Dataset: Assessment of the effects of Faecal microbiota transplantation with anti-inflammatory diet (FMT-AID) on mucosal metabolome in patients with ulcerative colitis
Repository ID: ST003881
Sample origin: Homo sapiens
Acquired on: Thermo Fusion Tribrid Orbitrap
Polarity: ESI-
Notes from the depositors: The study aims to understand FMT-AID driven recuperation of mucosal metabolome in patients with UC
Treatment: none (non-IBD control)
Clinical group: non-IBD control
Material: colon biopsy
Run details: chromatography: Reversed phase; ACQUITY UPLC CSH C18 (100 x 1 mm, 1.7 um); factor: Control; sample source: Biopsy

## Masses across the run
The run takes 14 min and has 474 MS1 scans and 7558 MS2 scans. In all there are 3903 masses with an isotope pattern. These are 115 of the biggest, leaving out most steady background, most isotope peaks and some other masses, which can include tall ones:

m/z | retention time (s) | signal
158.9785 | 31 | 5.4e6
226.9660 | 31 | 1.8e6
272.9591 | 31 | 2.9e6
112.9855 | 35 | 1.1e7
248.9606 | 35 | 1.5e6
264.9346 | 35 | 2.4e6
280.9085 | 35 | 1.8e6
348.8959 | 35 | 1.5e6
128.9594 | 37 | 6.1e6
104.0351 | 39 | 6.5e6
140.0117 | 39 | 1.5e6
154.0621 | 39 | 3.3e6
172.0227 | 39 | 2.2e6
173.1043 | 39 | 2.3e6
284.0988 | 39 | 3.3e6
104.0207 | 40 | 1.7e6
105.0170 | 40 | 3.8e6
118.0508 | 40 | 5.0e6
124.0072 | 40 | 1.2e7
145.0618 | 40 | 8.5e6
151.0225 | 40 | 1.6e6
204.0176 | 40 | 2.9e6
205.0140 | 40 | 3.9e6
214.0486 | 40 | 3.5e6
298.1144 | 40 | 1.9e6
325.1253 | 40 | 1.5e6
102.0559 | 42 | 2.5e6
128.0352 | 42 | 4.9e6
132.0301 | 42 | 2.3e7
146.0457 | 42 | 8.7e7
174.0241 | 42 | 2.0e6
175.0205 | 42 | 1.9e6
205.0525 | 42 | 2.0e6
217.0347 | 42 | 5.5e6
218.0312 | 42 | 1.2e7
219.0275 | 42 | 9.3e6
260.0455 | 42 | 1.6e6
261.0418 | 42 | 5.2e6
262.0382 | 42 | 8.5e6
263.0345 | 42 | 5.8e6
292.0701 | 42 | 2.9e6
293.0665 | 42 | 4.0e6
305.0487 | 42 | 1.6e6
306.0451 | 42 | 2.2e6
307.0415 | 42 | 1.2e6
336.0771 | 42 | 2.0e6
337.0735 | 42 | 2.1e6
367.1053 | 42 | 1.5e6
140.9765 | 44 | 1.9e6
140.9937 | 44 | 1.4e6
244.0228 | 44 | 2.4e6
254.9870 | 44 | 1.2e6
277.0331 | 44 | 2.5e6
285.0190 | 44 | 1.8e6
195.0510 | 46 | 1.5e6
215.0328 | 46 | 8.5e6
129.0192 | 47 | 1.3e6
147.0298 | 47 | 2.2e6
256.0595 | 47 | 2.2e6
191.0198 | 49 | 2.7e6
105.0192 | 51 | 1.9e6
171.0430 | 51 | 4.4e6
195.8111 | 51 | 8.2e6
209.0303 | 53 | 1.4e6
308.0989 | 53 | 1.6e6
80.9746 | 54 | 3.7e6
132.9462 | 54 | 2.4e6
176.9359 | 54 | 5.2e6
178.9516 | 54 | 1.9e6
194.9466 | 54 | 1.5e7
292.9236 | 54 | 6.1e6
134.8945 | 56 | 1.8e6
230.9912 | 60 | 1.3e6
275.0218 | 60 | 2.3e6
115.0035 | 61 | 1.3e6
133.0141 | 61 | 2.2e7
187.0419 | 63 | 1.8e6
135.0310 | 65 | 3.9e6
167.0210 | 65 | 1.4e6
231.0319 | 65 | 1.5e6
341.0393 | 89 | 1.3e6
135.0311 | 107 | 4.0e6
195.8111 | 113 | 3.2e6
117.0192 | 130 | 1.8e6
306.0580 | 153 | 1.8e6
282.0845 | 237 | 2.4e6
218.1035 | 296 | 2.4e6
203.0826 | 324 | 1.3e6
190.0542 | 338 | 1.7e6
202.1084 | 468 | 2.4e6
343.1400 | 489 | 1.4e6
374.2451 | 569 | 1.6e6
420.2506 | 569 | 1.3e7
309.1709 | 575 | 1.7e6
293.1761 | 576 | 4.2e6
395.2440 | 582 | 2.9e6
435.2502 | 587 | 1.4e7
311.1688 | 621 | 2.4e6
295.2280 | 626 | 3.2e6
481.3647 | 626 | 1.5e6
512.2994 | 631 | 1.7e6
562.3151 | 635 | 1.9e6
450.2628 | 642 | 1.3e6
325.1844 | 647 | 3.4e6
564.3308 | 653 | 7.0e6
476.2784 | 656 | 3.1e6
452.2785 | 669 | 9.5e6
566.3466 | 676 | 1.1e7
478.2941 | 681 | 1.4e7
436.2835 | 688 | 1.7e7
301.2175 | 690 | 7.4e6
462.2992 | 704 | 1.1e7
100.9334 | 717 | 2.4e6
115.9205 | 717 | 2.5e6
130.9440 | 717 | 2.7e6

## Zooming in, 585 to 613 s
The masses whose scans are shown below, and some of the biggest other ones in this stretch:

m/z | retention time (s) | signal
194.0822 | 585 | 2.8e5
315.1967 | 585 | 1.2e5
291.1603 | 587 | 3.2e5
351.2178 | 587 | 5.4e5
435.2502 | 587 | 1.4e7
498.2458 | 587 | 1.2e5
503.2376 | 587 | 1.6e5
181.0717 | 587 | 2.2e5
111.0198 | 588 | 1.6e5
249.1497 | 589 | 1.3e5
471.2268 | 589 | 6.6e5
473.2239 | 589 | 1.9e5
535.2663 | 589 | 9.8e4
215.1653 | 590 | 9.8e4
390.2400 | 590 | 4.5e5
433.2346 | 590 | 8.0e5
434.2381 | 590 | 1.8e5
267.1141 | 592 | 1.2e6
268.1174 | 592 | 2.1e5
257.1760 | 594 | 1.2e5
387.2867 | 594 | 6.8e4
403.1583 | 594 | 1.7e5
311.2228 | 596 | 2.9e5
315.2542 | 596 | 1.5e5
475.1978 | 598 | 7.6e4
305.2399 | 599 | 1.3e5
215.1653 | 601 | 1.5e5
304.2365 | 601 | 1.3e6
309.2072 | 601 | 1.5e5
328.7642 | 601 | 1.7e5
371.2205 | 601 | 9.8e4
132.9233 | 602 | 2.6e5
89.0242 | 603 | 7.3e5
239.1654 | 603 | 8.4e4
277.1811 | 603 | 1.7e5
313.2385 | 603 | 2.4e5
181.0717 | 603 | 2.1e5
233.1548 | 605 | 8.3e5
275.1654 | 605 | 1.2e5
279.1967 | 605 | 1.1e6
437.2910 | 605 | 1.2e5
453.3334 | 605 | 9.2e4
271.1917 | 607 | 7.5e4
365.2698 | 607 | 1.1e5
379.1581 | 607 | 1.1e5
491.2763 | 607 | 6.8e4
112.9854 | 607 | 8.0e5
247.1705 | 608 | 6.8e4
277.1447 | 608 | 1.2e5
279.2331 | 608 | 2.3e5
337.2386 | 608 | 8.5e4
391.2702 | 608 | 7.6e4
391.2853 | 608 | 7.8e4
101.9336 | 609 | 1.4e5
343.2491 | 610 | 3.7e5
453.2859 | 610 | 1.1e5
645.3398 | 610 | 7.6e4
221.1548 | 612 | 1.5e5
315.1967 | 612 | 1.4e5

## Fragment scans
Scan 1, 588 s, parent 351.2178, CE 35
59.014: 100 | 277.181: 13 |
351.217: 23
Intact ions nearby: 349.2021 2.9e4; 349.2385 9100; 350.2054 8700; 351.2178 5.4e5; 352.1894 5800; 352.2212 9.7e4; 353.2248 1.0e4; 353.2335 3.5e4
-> The ion is C20H31O5-.
Peak formulas, by exact mass:
- 59.014: C2H3O2-
- 277.181: C17H25O3- (loss of C3H6O2)
- 351.217: C20H31O5- precursor

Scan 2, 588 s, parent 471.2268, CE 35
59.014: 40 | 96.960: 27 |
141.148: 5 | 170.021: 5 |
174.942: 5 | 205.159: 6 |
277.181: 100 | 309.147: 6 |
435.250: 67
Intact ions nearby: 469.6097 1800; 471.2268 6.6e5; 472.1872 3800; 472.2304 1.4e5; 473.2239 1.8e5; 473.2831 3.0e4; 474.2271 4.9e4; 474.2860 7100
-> Ion C23H36ClN2O6-, likely [M+Cl]- of C23H36N2O6; structure open. Class: Carboxylic acids and derivatives.
Peak formulas, by exact mass:
- 59.014: C2H3O2-
- 170.021: C4H9ClNO4-
- 205.159: C14H21O-
- 277.181: C17H25O3- (loss of C6H11ClN2O3)
- 309.147: C14H26ClO5- (loss of C9H10N2O)
- 435.250: C23H35N2O6- (loss of HCl)
Candidates for C23H36N2O6 [M+Cl]-, with the chance of each:
- CC(C)(C)c1cc(CCC(=O)OCCNC(=O)C(=O)NCCO)cc(C(C)(C)C)c1O (in silico): 21%
- none of these: 79%

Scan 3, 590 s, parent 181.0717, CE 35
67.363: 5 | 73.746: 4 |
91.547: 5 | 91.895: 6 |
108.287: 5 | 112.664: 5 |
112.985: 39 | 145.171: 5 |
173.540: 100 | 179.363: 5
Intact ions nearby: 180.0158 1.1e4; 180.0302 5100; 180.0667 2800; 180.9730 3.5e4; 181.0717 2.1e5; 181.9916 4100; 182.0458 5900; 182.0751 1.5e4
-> Tentative composition C6H13O6-. Some main peaks are unassigned, so the spectrum may be mixed.

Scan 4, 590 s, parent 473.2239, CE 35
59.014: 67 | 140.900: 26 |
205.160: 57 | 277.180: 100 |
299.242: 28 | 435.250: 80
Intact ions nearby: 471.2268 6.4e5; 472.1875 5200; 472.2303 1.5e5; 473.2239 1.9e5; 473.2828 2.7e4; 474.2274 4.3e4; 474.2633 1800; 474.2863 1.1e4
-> Ion C23H36ClN2O6-, likely [M+Cl]- of C23H36N2O6; structure open. What was isolated is the M+2 isotope of that ion.

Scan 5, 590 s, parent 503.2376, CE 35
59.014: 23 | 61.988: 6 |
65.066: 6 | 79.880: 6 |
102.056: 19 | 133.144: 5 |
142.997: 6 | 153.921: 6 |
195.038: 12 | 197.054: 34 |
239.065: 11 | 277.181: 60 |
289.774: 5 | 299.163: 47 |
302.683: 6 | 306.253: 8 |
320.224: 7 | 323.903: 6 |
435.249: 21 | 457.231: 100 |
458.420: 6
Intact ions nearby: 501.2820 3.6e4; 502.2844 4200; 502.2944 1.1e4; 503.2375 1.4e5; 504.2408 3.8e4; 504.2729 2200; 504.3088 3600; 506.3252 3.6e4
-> Appears at about the same time as scan 2, and the two masses fit one molecule, C23H36N2O6, as [M+Cl]- there and [M-H+HCOONa]- here. So this ion is probably C24H36N2NaO8-.
Peak formulas, by exact mass:
- 59.014: C2H3O2-
- 102.056: C4H8NO2-
- 195.038: C6H8N2NaO4-
- 197.054: C6H10N2NaO4-
- 239.065: C8H12N2NaO5-
- 277.181: C17H25O3-
- 299.163: C17H24NaO3-
- 435.249: C23H35N2O6- (loss of CHNaO2)
- 457.231: C23H34N2NaO6- (loss of CH2O2)

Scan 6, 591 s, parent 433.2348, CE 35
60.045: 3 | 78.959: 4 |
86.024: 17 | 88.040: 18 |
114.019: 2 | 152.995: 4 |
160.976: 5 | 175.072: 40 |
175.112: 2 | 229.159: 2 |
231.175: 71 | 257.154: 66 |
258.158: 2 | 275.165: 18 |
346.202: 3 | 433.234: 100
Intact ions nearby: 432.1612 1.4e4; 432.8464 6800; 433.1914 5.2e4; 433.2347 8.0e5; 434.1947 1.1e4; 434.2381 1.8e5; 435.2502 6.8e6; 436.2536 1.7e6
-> Tentative composition C23H33N2O6-.
Peak formulas, by exact mass:
- 60.045: C2H6NO-
- 86.024: C3H4NO2-
- 88.040: C3H6NO2-
- 175.072: C6H11N2O4-
- 231.175: C16H23O-
- 257.154: C17H21O2- (loss of C6H12N2O4)
- 275.165: C17H23O3- (loss of C6H10N2O3)
- 433.234: C23H33N2O6- precursor

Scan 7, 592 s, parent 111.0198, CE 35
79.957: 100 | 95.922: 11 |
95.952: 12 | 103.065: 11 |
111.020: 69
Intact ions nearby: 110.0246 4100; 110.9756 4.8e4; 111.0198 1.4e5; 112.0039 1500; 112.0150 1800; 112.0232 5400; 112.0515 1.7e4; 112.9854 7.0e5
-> Reads as inorganic or metal-containing ion.

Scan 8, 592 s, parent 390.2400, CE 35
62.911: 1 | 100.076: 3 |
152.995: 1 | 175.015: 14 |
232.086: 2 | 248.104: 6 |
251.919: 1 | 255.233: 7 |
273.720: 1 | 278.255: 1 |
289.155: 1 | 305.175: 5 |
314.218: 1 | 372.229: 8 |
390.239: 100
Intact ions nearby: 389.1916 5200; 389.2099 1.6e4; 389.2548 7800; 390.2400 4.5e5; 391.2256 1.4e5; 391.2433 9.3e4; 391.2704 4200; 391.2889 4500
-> Ion C21H32N3O4-, likely [M-H]- of C21H33N3O4; structure open.
Peak formulas, by exact mass:
- 100.076: C5H10NO-
- 232.086: C12H12N2O3-•
- 248.104: C12H14N3O3- (loss of C9H18O)
- 289.155: C16H21N2O3- (loss of C5H11NO)
- 305.175: C18H25O4- (loss of C3H7N3)
- 372.229: C21H30N3O3- (loss of H2O)
- 390.239: C21H32N3O4- precursor
Candidates for C21H33N3O4 [M-H]-, with the chance of each:
- CC(C)(C)C(=O)Nc1cc(NC(=O)C(C)(C)C)c(O)c(NC(=O)C(C)(C)C)c1 (in silico): 14%
- CC(C)(C)NC(=O)c1cc(NC(=O)C(C)(C)C)c(O)c(NC(=O)C(C)(C)C)c1: 6%
- CC(C)(C)NC(=O)c1cc(NC(=O)C(C)(C)C)cc(NC(=O)C(C)(C)C)c1O: 3%
- none of these: 77%

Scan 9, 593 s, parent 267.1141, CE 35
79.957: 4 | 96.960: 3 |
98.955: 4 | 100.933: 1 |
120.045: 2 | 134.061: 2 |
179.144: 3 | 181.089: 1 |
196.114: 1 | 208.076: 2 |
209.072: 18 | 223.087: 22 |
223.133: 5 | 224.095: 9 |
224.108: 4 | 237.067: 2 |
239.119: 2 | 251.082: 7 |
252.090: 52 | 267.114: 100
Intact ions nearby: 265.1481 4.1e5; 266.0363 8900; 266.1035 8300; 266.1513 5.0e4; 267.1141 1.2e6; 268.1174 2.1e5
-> Ion C16H15N2O2-, likely [M-H]- of C16H16N2O2; structure open.
Peak formulas, by exact mass:
- 120.045: C7H6NO- (loss of C9H9NO)
- 209.072: C13H9N2O- (loss of C3H6O)
- 223.087: C14H11N2O- (loss of C2H4O)
- 224.095: C14H12N2O-•
- 224.108: C15H14NO- (loss of HNCO)
- 239.119: C15H15N2O- (loss of CO)
- 251.082: C15H11N2O2- (loss of CH4)
- 252.090: C15H12N2O2-•
- 267.114: C16H15N2O2- precursor
Candidates for C16H16N2O2 [M-H]-, with the chance of each:
- CC1=CC(C)=NC1=C1C(=O)C(c2[nH]c(C)cc2C)C1=O: 24%
- CC1=CC(C)N2C(=O)C3=C4C(C)=CC(C)N4C(=O)C3=C12: 14%
- C=C1C=C(C)c2cc3c(C)cc(O)nc3c(O)c2N1C: 4%
- none of these: 58%

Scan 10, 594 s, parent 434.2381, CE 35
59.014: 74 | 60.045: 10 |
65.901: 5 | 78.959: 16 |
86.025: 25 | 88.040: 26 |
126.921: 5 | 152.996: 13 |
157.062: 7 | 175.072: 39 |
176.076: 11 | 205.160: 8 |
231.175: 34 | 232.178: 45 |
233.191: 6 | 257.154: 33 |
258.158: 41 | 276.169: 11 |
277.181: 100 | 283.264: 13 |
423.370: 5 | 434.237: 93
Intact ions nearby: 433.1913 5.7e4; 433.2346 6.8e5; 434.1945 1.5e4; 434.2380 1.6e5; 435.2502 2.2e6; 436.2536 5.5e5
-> Ion C23H33N2O6-, likely [M-H]- of C23H34N2O6; structure open. What was isolated is the M+1 isotope of that ion.

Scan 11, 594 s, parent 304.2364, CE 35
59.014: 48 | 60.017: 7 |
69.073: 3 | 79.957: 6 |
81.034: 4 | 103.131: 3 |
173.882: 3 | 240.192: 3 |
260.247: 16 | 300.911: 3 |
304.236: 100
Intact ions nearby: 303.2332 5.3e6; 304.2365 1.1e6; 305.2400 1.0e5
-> Probably FA 20:4, C20H32O2, as [M-H]-. What was isolated is the M+1 isotope of that ion.

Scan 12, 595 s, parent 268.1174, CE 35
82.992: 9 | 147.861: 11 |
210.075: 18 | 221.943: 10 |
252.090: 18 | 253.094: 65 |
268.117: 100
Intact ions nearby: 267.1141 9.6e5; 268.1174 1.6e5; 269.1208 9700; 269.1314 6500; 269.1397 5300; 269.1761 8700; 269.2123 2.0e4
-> The ion is C16H15N2O2-. What was isolated is the M+1 isotope of that ion.

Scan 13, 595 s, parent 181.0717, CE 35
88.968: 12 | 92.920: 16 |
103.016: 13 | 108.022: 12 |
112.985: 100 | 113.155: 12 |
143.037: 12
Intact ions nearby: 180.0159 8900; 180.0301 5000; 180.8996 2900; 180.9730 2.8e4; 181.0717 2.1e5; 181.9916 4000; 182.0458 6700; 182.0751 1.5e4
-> Tentative composition C6H13O6-. A better scan would help confirm this. Some main peaks are unassigned, so the spectrum may be mixed.

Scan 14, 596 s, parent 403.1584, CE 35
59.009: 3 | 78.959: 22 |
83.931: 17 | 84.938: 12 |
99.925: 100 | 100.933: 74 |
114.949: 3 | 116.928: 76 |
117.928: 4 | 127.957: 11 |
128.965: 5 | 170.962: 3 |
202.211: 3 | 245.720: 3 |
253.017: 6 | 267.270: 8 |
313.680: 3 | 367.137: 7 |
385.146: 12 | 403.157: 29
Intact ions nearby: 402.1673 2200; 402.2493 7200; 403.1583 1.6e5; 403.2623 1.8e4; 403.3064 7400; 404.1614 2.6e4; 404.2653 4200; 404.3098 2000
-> Likely iron adduct ion: FeC18H34NO3Cl-.

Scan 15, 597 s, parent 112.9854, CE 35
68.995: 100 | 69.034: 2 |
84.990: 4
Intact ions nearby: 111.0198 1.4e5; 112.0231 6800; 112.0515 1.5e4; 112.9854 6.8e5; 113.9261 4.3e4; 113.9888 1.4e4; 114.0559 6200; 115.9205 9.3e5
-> Likely Trifluoroacetic acid, O=C(O)C(F)(F)F (C2HF3O2, [M-H]-). Class: Carboxylic acids and derivatives.
Peak formulas, by exact mass:
- 68.995: CF3- (loss of CO2)
- 84.990: CF3O- (loss of CO)
Candidates for C2HF3O2 [M-H]-, with the chance of each:
- Trifluoroacetic acid, O=C(O)C(F)(F)F: 81%
- none of these: 19%

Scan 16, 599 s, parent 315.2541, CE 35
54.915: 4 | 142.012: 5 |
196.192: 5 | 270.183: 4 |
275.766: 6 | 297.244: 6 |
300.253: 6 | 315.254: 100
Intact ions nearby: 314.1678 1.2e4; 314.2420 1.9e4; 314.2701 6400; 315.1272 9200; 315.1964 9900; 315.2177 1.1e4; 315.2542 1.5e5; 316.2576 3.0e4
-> Tentative composition C18H35O4-.

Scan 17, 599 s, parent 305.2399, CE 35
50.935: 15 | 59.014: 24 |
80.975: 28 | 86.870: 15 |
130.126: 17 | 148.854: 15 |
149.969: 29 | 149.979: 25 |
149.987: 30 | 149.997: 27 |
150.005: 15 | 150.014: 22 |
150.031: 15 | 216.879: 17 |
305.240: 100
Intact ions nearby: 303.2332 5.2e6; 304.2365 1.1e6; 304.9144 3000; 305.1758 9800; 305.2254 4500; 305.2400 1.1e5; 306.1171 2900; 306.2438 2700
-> Tentative composition C20H31O2-. What was isolated is the M+2 isotope of that ion.

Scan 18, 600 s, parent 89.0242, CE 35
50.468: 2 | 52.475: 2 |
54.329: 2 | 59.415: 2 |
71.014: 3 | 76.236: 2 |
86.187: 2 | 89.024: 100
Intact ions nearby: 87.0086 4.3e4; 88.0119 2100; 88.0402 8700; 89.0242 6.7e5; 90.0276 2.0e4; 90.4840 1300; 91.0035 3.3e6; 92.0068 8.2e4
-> The ion is C3H5O3-. A better scan would help confirm this.

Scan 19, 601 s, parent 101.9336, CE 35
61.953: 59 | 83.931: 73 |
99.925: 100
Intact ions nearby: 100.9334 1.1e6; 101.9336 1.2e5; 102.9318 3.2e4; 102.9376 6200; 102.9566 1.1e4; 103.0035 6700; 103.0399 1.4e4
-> Reads as inorganic or metal-containing ion. A better scan would help confirm this.

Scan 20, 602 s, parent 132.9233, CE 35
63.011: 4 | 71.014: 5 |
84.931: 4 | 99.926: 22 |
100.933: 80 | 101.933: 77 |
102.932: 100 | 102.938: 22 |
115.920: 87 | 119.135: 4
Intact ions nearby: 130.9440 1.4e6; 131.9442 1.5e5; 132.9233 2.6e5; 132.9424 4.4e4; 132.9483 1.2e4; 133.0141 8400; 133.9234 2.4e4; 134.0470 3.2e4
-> Reads as inorganic or metal-containing ion.

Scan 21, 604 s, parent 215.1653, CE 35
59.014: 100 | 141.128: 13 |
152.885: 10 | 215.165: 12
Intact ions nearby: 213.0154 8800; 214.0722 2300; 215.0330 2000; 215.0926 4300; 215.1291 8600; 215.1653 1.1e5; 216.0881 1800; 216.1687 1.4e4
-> The ion is C12H23O3-.
Peak formulas, by exact mass:
- 59.014: C2H3O2- (loss of C10H20O)
- 141.128: C9H17O- (loss of C3H6O2)
- 215.165: C12H23O3- precursor

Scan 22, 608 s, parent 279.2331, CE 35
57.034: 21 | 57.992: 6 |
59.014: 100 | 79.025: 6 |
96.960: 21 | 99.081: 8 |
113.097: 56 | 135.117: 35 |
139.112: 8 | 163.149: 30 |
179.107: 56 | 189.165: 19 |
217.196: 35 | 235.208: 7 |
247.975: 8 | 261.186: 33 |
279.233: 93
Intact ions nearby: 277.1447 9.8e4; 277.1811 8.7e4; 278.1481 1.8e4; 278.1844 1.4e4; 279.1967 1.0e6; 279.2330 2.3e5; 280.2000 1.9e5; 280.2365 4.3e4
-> Ion C18H31O2-, likely [M-H]- of C18H32O2; structure open. Class: Fatty Acyls.
Peak formulas, by exact mass:
- 57.034: C3H5O-
- 59.014: C2H3O2-
- 99.081: C6H11O- (loss of C12H20O)
- 113.097: C7H13O- (loss of C11H18O)
- 135.117: C10H15- (loss of C8H16O2)
- 139.112: C9H15O- (loss of C9H16O)
- 163.149: C12H19- (loss of C6H12O2)
- 179.107: C11H15O2- (loss of C7H16)
- 189.165: C14H21- (loss of C4H10O2)
- 217.196: C16H25- (loss of C2H6O2)
- 279.233: C18H31O2- precursor

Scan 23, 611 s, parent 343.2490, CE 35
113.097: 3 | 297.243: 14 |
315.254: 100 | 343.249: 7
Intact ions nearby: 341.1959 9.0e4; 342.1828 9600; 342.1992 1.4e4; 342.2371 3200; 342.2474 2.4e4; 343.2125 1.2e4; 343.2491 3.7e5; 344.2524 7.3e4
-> The ion is C19H35O5-.
Peak formulas, by exact mass:
- 297.243: C18H33O3- (loss of CH2O2)
- 315.254: C18H35O4- (loss of CO)
- 343.249: C19H35O5- precursor

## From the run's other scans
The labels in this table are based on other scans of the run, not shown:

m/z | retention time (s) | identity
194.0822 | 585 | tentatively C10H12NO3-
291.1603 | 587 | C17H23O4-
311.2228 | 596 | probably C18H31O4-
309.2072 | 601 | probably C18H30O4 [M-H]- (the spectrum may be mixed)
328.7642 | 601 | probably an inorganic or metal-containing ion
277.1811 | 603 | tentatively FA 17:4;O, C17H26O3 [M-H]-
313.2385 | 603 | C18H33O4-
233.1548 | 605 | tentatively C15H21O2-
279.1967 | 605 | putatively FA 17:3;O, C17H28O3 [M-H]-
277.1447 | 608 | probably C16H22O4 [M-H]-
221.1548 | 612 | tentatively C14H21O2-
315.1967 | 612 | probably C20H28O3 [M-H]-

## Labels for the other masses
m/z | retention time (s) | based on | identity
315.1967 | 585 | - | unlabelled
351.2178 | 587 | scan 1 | C20H31O5-
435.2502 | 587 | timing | probably [M-H]- of the molecule that gives 471.2268 (C23H36N2O6)
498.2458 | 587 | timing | probably [M+NO3]- of the molecule that gives 471.2268 (C23H36N2O6)
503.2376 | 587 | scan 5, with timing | probably [M-H+HCOONa]- of the molecule that gives 471.2268 (C23H36N2O6)
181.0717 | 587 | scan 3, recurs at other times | tentatively C6H13O6- (the spectrum may be mixed) (perhaps background, or a peak's tail)
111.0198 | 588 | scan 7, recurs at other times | probably an inorganic or metal-containing ion (perhaps background, or a peak's tail)
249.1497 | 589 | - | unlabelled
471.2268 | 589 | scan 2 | probably C23H36N2O6 [M+Cl]-
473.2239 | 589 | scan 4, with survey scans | probably an isotope peak of 471.2268
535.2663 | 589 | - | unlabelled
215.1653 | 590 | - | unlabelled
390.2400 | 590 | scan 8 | probably C21H33N3O4 [M-H]-
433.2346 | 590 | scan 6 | tentatively C23H33N2O6-
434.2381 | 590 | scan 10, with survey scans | probably an isotope peak of 433.2346
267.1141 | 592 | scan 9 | probably C16H16N2O2 [M-H]-
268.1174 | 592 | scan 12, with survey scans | probably an isotope peak of 267.1141
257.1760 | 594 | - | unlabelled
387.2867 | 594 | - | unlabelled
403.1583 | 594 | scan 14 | probably an iron adduct ion
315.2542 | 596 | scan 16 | tentatively C18H35O4-
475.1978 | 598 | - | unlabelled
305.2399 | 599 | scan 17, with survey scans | probably an isotope peak of 303.2331
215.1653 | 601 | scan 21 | C12H23O3-
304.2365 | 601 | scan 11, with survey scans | probably an isotope peak of 303.2331
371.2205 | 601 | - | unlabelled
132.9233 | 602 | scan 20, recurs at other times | probably an inorganic or metal-containing ion (perhaps background, or a peak's tail)
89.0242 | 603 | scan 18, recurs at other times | probably C3H5O3- (perhaps background, or a peak's tail)
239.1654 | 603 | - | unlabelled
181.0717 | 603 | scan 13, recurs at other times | tentatively C6H13O6- (the spectrum may be mixed) (perhaps background, or a peak's tail)
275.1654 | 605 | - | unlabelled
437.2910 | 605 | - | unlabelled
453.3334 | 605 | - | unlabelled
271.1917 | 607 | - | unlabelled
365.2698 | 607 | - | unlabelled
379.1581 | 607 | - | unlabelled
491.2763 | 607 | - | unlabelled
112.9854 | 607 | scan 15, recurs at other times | likely Trifluoroacetic acid, C2HF3O2 [M-H]-, usually a lab contaminant (perhaps background, or a peak's tail)
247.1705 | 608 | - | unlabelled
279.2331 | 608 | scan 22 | probably C18H32O2 [M-H]-
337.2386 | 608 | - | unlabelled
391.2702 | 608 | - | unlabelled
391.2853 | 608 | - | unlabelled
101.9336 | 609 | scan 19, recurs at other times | probably an inorganic or metal-containing ion (perhaps background, or a peak's tail)
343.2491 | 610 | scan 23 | C19H35O5-
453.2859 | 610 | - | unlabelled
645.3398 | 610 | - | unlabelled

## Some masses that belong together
- At 589 s, 4 masses probably come from one molecule, C23H36N2O6: 471.2268 [M+Cl]-, 435.2502 [M-H]-, 498.2458 [M+NO3]- and 503.2376 [M-H+HCOONa]-.